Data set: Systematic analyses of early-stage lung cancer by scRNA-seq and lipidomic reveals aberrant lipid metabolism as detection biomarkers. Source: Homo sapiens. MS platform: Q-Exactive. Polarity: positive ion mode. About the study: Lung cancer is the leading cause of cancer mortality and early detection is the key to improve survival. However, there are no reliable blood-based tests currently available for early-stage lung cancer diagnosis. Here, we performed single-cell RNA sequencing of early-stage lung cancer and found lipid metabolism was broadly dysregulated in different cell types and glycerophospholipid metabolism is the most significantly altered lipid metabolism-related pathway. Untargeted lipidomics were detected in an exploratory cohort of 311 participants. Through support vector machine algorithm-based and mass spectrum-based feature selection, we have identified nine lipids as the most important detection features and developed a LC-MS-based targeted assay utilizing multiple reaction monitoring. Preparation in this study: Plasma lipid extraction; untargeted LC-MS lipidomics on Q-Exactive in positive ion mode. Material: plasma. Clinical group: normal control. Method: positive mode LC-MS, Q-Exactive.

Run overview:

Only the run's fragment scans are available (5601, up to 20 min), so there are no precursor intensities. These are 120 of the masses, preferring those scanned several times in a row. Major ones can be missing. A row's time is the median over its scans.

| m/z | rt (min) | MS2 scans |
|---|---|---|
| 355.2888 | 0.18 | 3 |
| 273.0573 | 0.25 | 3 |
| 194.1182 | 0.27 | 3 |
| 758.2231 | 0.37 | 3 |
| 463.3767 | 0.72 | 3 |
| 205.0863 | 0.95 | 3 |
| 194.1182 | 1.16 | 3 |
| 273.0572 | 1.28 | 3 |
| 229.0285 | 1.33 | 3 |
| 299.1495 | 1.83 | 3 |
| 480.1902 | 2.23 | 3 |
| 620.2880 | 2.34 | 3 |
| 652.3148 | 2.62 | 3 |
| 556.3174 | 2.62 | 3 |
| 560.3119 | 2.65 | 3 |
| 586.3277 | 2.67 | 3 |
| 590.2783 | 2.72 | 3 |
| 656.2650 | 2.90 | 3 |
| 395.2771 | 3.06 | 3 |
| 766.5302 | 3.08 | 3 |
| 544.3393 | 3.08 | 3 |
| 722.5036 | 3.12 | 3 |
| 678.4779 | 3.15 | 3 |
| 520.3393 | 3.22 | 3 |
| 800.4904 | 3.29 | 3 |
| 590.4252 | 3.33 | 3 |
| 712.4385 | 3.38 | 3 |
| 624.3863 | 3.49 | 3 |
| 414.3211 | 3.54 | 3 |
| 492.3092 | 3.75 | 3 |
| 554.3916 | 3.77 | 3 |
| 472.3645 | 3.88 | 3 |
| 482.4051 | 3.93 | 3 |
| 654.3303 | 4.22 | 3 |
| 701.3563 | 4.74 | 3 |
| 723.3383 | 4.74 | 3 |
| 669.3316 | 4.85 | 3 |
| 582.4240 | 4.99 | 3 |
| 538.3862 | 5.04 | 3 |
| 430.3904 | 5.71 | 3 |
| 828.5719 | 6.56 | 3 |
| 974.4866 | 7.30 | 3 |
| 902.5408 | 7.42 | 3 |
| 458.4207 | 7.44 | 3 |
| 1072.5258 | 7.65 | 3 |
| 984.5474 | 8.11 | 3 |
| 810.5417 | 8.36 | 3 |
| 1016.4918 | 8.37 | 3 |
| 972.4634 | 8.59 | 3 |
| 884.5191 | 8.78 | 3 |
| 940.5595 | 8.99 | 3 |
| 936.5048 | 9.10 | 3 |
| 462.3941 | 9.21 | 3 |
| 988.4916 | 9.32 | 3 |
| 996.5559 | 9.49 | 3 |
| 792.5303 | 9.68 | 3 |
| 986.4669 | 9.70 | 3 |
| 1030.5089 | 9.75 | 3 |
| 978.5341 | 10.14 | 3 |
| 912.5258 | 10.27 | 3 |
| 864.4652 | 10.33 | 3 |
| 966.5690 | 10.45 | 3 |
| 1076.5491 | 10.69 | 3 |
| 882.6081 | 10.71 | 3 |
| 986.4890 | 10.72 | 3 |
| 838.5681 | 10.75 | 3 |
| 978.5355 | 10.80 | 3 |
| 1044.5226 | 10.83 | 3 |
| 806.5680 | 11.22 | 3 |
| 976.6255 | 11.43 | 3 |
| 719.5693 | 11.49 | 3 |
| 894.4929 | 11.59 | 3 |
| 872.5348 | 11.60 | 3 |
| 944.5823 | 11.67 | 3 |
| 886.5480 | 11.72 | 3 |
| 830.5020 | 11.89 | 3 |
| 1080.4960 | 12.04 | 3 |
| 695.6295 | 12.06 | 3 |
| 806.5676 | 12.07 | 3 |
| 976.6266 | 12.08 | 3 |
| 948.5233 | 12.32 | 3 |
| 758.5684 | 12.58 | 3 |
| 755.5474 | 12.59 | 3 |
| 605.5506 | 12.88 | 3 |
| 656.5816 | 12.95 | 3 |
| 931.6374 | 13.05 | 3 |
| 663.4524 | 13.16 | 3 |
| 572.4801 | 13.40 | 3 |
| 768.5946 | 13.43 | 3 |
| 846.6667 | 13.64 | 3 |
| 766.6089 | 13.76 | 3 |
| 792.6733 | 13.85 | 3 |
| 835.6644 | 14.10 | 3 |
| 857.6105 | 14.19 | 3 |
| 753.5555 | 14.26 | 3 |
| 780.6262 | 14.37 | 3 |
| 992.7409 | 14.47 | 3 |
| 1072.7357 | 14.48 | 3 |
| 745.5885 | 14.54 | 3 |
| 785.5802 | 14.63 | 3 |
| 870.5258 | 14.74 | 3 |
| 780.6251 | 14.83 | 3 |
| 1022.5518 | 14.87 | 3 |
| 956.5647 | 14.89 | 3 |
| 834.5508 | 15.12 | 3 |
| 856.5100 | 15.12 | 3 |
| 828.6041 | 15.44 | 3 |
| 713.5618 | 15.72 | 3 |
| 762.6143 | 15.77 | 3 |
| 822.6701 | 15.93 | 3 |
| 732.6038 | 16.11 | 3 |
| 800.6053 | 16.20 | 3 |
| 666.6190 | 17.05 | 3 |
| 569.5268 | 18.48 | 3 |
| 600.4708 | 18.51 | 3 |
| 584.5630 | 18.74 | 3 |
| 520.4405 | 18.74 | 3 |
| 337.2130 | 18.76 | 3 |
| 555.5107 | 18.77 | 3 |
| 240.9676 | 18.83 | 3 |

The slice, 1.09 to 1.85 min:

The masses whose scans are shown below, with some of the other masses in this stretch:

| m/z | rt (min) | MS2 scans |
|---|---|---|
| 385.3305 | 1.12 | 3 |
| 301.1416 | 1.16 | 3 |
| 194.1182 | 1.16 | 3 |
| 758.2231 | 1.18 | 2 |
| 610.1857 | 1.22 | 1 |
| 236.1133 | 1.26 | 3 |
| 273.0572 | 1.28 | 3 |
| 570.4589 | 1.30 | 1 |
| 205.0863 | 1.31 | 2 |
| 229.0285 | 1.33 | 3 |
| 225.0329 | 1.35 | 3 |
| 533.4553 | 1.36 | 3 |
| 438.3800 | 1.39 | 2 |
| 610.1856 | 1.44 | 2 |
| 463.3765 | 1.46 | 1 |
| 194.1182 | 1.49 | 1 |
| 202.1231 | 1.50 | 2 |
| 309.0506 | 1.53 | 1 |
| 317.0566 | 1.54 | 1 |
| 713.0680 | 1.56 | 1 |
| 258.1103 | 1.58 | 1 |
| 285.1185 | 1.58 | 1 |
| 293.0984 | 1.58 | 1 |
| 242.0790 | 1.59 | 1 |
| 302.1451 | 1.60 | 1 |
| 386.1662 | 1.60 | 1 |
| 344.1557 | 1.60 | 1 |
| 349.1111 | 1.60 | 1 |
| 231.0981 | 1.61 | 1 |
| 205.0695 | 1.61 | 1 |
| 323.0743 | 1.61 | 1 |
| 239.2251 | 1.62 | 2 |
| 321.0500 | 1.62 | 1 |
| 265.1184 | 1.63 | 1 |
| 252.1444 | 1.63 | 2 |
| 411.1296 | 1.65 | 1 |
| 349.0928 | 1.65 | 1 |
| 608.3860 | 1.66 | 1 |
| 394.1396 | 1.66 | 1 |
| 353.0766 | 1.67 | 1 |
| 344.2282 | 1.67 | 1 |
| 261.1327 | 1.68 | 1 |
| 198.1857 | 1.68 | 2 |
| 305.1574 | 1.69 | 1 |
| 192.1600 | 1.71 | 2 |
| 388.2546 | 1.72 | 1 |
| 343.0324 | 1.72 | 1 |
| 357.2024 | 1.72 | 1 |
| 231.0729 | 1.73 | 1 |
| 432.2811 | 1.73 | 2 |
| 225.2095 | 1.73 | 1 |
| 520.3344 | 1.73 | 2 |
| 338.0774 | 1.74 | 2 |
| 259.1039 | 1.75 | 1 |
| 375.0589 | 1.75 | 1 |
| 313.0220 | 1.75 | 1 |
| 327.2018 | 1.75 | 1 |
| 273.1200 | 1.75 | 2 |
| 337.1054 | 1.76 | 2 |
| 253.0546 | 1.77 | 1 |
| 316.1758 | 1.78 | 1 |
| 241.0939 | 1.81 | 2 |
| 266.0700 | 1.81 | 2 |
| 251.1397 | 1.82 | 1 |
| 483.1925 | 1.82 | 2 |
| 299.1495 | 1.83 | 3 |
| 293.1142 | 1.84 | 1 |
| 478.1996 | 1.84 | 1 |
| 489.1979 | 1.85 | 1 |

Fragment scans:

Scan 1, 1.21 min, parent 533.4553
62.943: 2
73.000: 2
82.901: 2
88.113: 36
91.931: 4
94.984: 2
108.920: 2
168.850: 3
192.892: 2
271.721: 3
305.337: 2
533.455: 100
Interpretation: The ion is C32H62NaO4+. This ion alone may not settle the call.

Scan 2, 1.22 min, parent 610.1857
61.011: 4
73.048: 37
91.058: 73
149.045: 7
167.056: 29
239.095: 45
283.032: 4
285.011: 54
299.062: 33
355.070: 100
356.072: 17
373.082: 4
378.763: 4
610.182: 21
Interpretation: Reads as siloxane background ion.

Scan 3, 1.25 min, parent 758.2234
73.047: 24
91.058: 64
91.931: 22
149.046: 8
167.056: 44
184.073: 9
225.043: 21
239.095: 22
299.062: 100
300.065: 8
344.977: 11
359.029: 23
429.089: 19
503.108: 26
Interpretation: Reads as siloxane background ion.

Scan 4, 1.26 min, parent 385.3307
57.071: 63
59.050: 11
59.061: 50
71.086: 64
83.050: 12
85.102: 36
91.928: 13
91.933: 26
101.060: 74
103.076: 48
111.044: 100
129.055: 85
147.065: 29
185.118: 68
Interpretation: Likely formula C23H44O4 ([M+H]+, ion C23H45O4+).
Peak formulas, by exact mass: 57.071 = C4H9+; 59.050 = C3H7O+; 71.086 = C5H11+; 83.050 = C5H7O+; 85.102 = C6H13+; 101.060 = C5H9O2+; 103.076 = C5H11O2+; 111.044 = C6H7O2+; 129.055 = C6H9O3+; 147.065 = C6H11O4+; 185.118 = C10H17O3+
Chance of each structure for C23H44O4 [M+H]+: 8% CCCCCCCCCCCCCOC(=O)CCCCC(=O)OCC(C)C (in silico); 3% CCCCCCCCCCCCCOC(=O)CCCCC(=O)OCCCC (in silico); 89% something else

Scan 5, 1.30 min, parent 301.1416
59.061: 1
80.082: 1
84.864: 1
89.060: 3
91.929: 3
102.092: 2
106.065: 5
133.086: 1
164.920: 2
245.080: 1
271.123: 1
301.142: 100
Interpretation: Mass differences fit C4H8 to 245.080. Low-mass fragments fit 106.065 C7H8N+, 89.060 C4H9O2+, 59.061 C2H7N2+. No confident formula. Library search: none.

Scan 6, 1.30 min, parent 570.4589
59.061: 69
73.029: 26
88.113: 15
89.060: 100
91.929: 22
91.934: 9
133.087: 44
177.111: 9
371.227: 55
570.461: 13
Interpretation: Best ion formula, uncertain: C29H64NO9+.
Peak formulas, by exact mass: 73.029 = C3H5O2+; 89.060 = C4H9O2+; 133.087 = C6H13O3+; 371.227 = C16H35O9+; 570.461 = C29H64NO9+ precursor
Chance of each structure for C29H60O9 [M+NH4]+: 17% CCCCCCCCCCCC(C)OCCOCCOCCOCCOCCOCCOCCOCCO; 15% CCCCCCCCCCCCCOCCOCCOCCOCCOCCOCCOCCOCCO; 68% something else

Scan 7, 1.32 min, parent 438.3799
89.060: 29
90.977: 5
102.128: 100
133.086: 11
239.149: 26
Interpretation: Best ion formula, uncertain: C23H52NO6+.
Peak formulas, by exact mass: 239.149 = C10H23O6+

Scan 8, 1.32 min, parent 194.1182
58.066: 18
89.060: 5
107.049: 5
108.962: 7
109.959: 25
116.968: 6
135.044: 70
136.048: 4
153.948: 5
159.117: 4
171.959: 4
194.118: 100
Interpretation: Likely formula C11H15NO2 ([M+H]+, ion C11H16NO2+).
Peak formulas, by exact mass: 58.066 = C3H8N+; 107.049 = C7H7O+; 135.044 = C8H7O2+; 194.118 = C11H16NO2+ precursor

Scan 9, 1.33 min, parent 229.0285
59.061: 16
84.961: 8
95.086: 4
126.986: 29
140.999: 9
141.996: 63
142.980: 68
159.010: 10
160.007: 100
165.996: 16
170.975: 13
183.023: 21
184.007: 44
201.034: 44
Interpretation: Reads as metal adduct ion.

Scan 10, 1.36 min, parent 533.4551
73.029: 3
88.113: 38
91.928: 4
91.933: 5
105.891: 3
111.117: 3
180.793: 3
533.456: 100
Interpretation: The ion is C32H62NaO4+. This ion alone may not settle the call.

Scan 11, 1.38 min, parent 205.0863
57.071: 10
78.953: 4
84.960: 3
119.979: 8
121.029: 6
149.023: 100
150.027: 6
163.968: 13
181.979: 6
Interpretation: [M+H-H2O]+ of C12H14O4; a weak lead is Monobutyl phthalate, CCCCOC(=O)c1ccccc1C(=O)O or something close to it.
Peak formulas, by exact mass: 57.071 = C4H9+; 121.029 = C7H5O2+; 149.023 = C8H5O3+
Chance of each structure for C12H14O4 [M+H-H2O]+: 28% Monobutyl phthalate, CCCCOC(=O)c1ccccc1C(=O)O; 72% something else

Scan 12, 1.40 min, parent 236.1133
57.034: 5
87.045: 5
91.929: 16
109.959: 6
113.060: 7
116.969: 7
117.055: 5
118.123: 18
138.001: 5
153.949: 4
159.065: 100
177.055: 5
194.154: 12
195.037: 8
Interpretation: [M+NH4]+ of C9H14O6; a weak lead is triacetin, CC(=O)OCC(COC(C)=O)OC(C)=O or something close to it.
Peak formulas, by exact mass: 57.034 = C3H5O+; 87.045 = C4H7O2+; 113.060 = C6H9O2+; 117.055 = C5H9O3+; 159.065 = C7H11O4+
Chance of each structure for C9H14O6 [M+NH4]+: 44% triacetin, CC(=O)OCC(COC(C)=O)OC(C)=O; 56% something else

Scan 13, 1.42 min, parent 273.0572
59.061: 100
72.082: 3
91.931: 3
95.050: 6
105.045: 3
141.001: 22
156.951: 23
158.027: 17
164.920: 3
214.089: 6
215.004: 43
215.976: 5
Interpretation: Low-mass fragments fit 59.061 C2H7N2+. Formula candidates: C7H17N2O5S2+, score 0.22. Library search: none.

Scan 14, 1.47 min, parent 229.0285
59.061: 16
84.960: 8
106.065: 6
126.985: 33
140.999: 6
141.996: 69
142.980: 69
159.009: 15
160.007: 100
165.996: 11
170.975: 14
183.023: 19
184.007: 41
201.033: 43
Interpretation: Reads as metal adduct ion.

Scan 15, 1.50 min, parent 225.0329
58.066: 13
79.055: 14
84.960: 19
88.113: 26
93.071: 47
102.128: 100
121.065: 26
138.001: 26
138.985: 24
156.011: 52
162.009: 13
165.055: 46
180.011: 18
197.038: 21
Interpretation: Mass differences fit CO to 197.038. Low-mass fragments fit 93.071 C7H9+, 79.055 C6H7+. No confident formula. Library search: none.

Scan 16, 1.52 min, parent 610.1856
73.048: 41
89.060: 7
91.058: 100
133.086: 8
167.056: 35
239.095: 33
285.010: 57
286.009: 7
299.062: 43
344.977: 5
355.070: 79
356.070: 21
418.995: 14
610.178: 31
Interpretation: Reads as siloxane background ion.

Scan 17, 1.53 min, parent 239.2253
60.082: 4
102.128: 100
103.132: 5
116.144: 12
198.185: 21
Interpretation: Low-mass fragments fit 116.144 C7H18N+, 102.128 C6H16N+. No confident formula. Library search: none.

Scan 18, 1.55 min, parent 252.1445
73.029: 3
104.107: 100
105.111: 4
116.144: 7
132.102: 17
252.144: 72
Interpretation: Likely formula C10H22NO6 ([M]+, ion C10H22NO6+).
Peak formulas, by exact mass: 104.107 = C5H14NO+; 116.144 = C7H18N+; 132.102 = C6H14NO2+; 252.144 = C10H22NO6+ precursor
Chance of each structure for C10H22NO6 [M]+: 20% C[N+](C)(C)CCOC(=O)C(O)C(O)C(O)CO (in silico); 80% something else

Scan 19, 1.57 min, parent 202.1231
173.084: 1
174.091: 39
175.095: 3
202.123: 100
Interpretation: Tentatively 6-ethoxy-2,4-dimethylquinoline, CCOc1ccc2nc(C)cc(C)c2c1 (C13H15NO, [M+H]+). Likely class: Quinolines and derivatives.
Peak formulas, by exact mass: 174.091 = C11H12NO+; 202.123 = C13H16NO+ precursor
Chance of each structure for C13H15NO [M+H]+: 67% 6-ethoxy-2,4-dimethylquinoline, CCOc1ccc2nc(C)cc(C)c2c1; 33% something else

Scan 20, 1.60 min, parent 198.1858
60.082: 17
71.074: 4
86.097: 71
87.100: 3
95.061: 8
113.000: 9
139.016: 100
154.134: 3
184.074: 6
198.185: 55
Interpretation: Low-mass fragments fit 86.097 C5H12N+, 60.082 C3H10N+. No confident formula. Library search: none.

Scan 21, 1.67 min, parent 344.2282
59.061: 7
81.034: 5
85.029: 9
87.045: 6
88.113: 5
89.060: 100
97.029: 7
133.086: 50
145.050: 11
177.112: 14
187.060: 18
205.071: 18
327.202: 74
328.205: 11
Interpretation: Best structure, with high confidence: heptaethylene glycol, OCCOCCOCCOCCOCCOCCOCCO (C14H30O8, [M+NH4]+). Likely class: Organooxygen compounds.
Peak formulas, by exact mass: 81.034 = C5H5O+; 85.029 = C4H5O2+; 87.045 = C4H7O2+; 89.060 = C4H9O2+ from *CCOCCO; 97.029 = C5H5O2+; 133.086 = C6H13O3+ from *CCOCCOCCO; 145.050 = C6H9O4+; 177.112 = C8H17O4+ from *CCOCCOCCOCCO; 187.060 = C8H11O5+; 327.202 = C14H31O8+
Chance of each structure for C14H30O8 [M+NH4]+: 91% heptaethylene glycol, OCCOCCOCCOCCOCCOCCOCCO; 9% something else

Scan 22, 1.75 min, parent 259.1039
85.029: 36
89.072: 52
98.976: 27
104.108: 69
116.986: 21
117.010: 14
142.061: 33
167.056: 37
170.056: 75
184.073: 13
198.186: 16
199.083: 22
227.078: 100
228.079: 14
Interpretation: Likely formula C9H14N4O5 ([M+H]+, ion C9H15N4O5+).
Peak formulas, by exact mass: 85.029 = C4H5O2+; 89.072 = C3H9N2O+; 142.061 = C5H8N3O2+; 167.056 = C6H7N4O2+; 170.056 = C6H8N3O3+; 199.083 = C7H11N4O3+; 227.078 = C8H11N4O4+
Chance of each structure for C9H14N4O5 [M+H]+: 11% 4,5-dimethoxy-3,7-dimethyl-9H-purine-2,6,8-trione, COC12NC(=O)N(C)C1(OC)C(=O)NC(=O)N2C; 6% 4,5-dimethoxy-3,9-dimethyl-7H-purine-2,6,8-trione, COC12NC(=O)N(C)C1(OC)N(C)C(=O)NC2=O; 5% 4,5-dimethoxy-1,3-dimethyl-7,9-dihydropurine-2,6,8-trione, COC12NC(=O)NC1(OC)N(C)C(=O)N(C)C2=O; 4% 4,5-dimethoxy-7,9-dimethyl-3H-purine-2,6,8-trione, COC12NC(=O)NC(=O)C1(OC)N(C)C(=O)N2C; 74% something else

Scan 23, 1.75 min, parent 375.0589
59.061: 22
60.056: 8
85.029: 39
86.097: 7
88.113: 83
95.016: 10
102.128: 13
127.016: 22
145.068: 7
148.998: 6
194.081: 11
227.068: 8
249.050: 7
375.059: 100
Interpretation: Likely formula C9H22O10P2 ([M+Na]+, ion C9H22NaO10P2+).

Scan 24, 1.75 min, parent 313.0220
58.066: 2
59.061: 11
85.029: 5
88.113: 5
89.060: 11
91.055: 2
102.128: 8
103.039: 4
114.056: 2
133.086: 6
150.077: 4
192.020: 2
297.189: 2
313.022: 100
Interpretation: Low-mass fragments fit 103.039 C4H7O3+, 102.128 C6H16N+, 91.055 C7H7+, 89.060 C4H9O2+, 88.113 C5H14N+, 85.029 C4H5O2+, 59.061 C2H7N2+, 58.066 C3H8N+. No confident formula. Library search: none.

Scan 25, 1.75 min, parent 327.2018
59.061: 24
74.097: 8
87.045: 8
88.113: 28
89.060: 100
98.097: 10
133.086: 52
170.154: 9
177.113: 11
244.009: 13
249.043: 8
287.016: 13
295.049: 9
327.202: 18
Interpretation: Appears at about the same time as scan 21, and together they fit one molecule, C14H30O8, as [M+NH4]+ there and [M+H]+ here. Tentatively heptaethylene glycol, OCCOCCOCCOCCOCCOCCOCCO (C14H30O8, [M+H]+). This scan alone may not settle the call.
Peak formulas, by exact mass: 87.045 = C4H7O2+; 89.060 = C4H9O2+; 133.086 = C6H13O3+; 177.113 = C8H17O4+; 327.202 = C14H31O8+ precursor
Chance of each structure for C14H30O8 [M+H]+: 52% heptaethylene glycol, OCCOCCOCCOCCOCCOCCOCCO; 48% something else

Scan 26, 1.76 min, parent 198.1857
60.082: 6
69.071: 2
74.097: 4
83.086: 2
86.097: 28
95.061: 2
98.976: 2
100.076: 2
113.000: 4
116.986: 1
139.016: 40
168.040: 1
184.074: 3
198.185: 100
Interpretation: Best ion formula, uncertain: C12H24NO+. The call may need more than this one scan.

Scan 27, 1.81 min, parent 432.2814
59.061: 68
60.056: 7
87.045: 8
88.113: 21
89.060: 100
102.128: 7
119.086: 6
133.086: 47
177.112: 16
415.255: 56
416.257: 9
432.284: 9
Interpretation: Best ion formula, uncertain: C18H42NO10+. This scan alone may not settle the call.
Peak formulas, by exact mass: 87.045 = C4H7O2+; 89.060 = C4H9O2+; 119.086 = C9H11+; 133.086 = C6H13O3+; 177.112 = C8H17O4+; 415.255 = C18H39O10+; 432.284 = C18H42NO10+ precursor

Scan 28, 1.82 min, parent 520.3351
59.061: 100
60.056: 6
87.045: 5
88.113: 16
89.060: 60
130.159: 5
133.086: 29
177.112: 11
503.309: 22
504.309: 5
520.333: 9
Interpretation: Best ion formula, uncertain: C22H50NO12+.
Peak formulas, by exact mass: 87.045 = C4H7O2+; 89.060 = C4H9O2+; 133.086 = C6H13O3+; 177.112 = C8H17O4+; 503.309 = C22H47O12+; 520.333 = C22H50NO12+ precursor

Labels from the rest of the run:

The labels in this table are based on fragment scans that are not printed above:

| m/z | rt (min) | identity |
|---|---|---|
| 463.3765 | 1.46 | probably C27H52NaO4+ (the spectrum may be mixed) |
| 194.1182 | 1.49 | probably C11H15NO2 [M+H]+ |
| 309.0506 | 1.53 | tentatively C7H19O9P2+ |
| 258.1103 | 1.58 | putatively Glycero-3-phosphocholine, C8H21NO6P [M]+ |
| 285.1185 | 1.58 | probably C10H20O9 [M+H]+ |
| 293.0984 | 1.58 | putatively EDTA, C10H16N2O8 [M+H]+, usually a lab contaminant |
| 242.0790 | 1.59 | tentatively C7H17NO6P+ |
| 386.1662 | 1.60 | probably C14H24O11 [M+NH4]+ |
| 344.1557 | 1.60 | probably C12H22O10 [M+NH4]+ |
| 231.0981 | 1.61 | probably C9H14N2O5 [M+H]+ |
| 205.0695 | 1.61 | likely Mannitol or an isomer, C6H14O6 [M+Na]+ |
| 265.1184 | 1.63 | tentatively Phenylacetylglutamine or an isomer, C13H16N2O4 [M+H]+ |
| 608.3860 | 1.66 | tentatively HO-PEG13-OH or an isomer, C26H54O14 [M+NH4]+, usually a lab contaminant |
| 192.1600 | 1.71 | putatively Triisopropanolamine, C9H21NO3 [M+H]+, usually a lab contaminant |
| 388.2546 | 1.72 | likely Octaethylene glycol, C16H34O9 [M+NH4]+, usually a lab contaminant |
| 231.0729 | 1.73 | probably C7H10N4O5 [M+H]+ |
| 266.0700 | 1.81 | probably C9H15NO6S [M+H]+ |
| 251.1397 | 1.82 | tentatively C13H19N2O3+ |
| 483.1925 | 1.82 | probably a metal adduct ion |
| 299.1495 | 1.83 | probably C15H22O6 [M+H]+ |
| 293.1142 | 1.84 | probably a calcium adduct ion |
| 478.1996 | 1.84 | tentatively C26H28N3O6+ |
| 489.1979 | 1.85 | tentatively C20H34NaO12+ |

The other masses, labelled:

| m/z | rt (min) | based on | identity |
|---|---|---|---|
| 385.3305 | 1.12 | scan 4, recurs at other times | probably C23H44O4 [M+H]+ (perhaps background, or a peak's tail) |
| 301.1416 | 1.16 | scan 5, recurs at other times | unknown (perhaps background, or a peak's tail) |
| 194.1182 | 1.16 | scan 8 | probably C11H15NO2 [M+H]+ |
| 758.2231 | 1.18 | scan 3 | probably a siloxane background ion |
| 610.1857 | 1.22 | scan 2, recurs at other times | probably a siloxane background ion (perhaps background, or a peak's tail) |
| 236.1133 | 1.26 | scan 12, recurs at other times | tentatively triacetin or an isomer, C9H14O6 [M+NH4]+ (perhaps background, or a peak's tail) |
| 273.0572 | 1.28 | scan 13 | unknown |
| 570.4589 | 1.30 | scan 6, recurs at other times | tentatively C29H64NO9+ (perhaps background, or a peak's tail) |
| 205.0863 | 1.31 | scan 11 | tentatively Monobutyl phthalate or an isomer, C12H14O4 [M+H-H2O]+, usually a lab contaminant |
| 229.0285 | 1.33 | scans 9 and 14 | probably a metal adduct ion |
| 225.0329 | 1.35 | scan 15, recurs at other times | unknown (perhaps background, or a peak's tail) |
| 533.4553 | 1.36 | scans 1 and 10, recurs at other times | probably C32H62NaO4+ (perhaps background, or a peak's tail) |
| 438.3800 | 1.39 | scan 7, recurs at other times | tentatively C23H52NO6+ (perhaps background, or a peak's tail) |
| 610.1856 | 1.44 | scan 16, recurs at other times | probably a siloxane background ion (perhaps background, or a peak's tail) |
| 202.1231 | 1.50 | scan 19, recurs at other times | tentatively 6-ethoxy-2,4-dimethylquinoline, C13H15NO [M+H]+ (perhaps background, or a peak's tail) |
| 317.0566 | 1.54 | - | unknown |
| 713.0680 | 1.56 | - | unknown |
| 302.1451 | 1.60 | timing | probably [M+NH4]+ of the molecule that gives 285.1185 (C10H20O9) |
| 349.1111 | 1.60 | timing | probably [M+Na]+ of the molecule that gives 344.1557 (C12H22O10) |
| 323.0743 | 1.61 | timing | probably [M+K]+ of the molecule that gives 285.1185 (C10H20O9) |
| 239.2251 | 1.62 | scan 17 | unknown |
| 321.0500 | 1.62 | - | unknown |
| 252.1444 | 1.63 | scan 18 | probably C10H22NO6 [M]+ |
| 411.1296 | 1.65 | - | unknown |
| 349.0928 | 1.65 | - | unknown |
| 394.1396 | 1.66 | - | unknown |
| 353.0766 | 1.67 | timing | probably [M+H]+ of the molecule that gives 375.0589 (C9H22O10P2) |
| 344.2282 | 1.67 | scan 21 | heptaethylene glycol, C14H30O8 [M+NH4]+, usually a lab contaminant |
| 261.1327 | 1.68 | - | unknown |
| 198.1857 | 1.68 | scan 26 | tentatively C12H24NO+ |
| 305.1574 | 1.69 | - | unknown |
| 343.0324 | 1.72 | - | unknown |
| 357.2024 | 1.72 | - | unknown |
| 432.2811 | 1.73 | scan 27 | tentatively C18H42NO10+ |
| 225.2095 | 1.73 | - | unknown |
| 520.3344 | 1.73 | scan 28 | tentatively C22H50NO12+ |
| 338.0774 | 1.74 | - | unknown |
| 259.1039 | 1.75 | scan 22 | probably C9H14N4O5 [M+H]+ |
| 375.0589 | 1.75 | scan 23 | probably C9H22O10P2 [M+Na]+ |
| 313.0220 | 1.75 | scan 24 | unknown |
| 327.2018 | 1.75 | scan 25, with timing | probably [M+H]+ of the molecule that gives 344.2282 (heptaethylene glycol), usually a lab contaminant |
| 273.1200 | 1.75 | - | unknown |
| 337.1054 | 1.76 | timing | probably [M+K]+ of the molecule that gives 299.1495 (C15H22O6) |
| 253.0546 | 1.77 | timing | probably [M+Na]+ of the molecule that gives 231.0729 (C7H10N4O5) |
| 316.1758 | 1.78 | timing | probably [M+NH4]+ of the molecule that gives 299.1495 (C15H22O6) |
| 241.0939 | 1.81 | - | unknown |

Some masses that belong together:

- At 1.58 min, 3 masses probably come from one molecule, C10H20O9: 285.1185 [M+H]+, 302.1451 [M+NH4]+ and 323.0743 [M+K]+.
- At 1.60 min, 2 masses probably come from one molecule, C12H22O10: 344.1557 [M+NH4]+ and 349.1111 [M+Na]+.
- At 1.67 min, 2 masses probably come from one molecule, heptaethylene glycol (C14H30O8), usually a lab contaminant: 344.2282 [M+NH4]+ and 327.2018 [M+H]+.
- At 1.73 min, 2 masses probably come from one molecule, C7H10N4O5: 231.0729 [M+H]+ and 253.0546 [M+Na]+.
- At 1.75 min, 2 masses probably come from one molecule, C9H22O10P2: 375.0589 [M+Na]+ and 353.0766 [M+H]+.
- At 1.83 min, 3 masses probably come from one molecule, C15H22O6: 299.1495 [M+H]+, 316.1758 [M+NH4]+ and 337.1054 [M+K]+.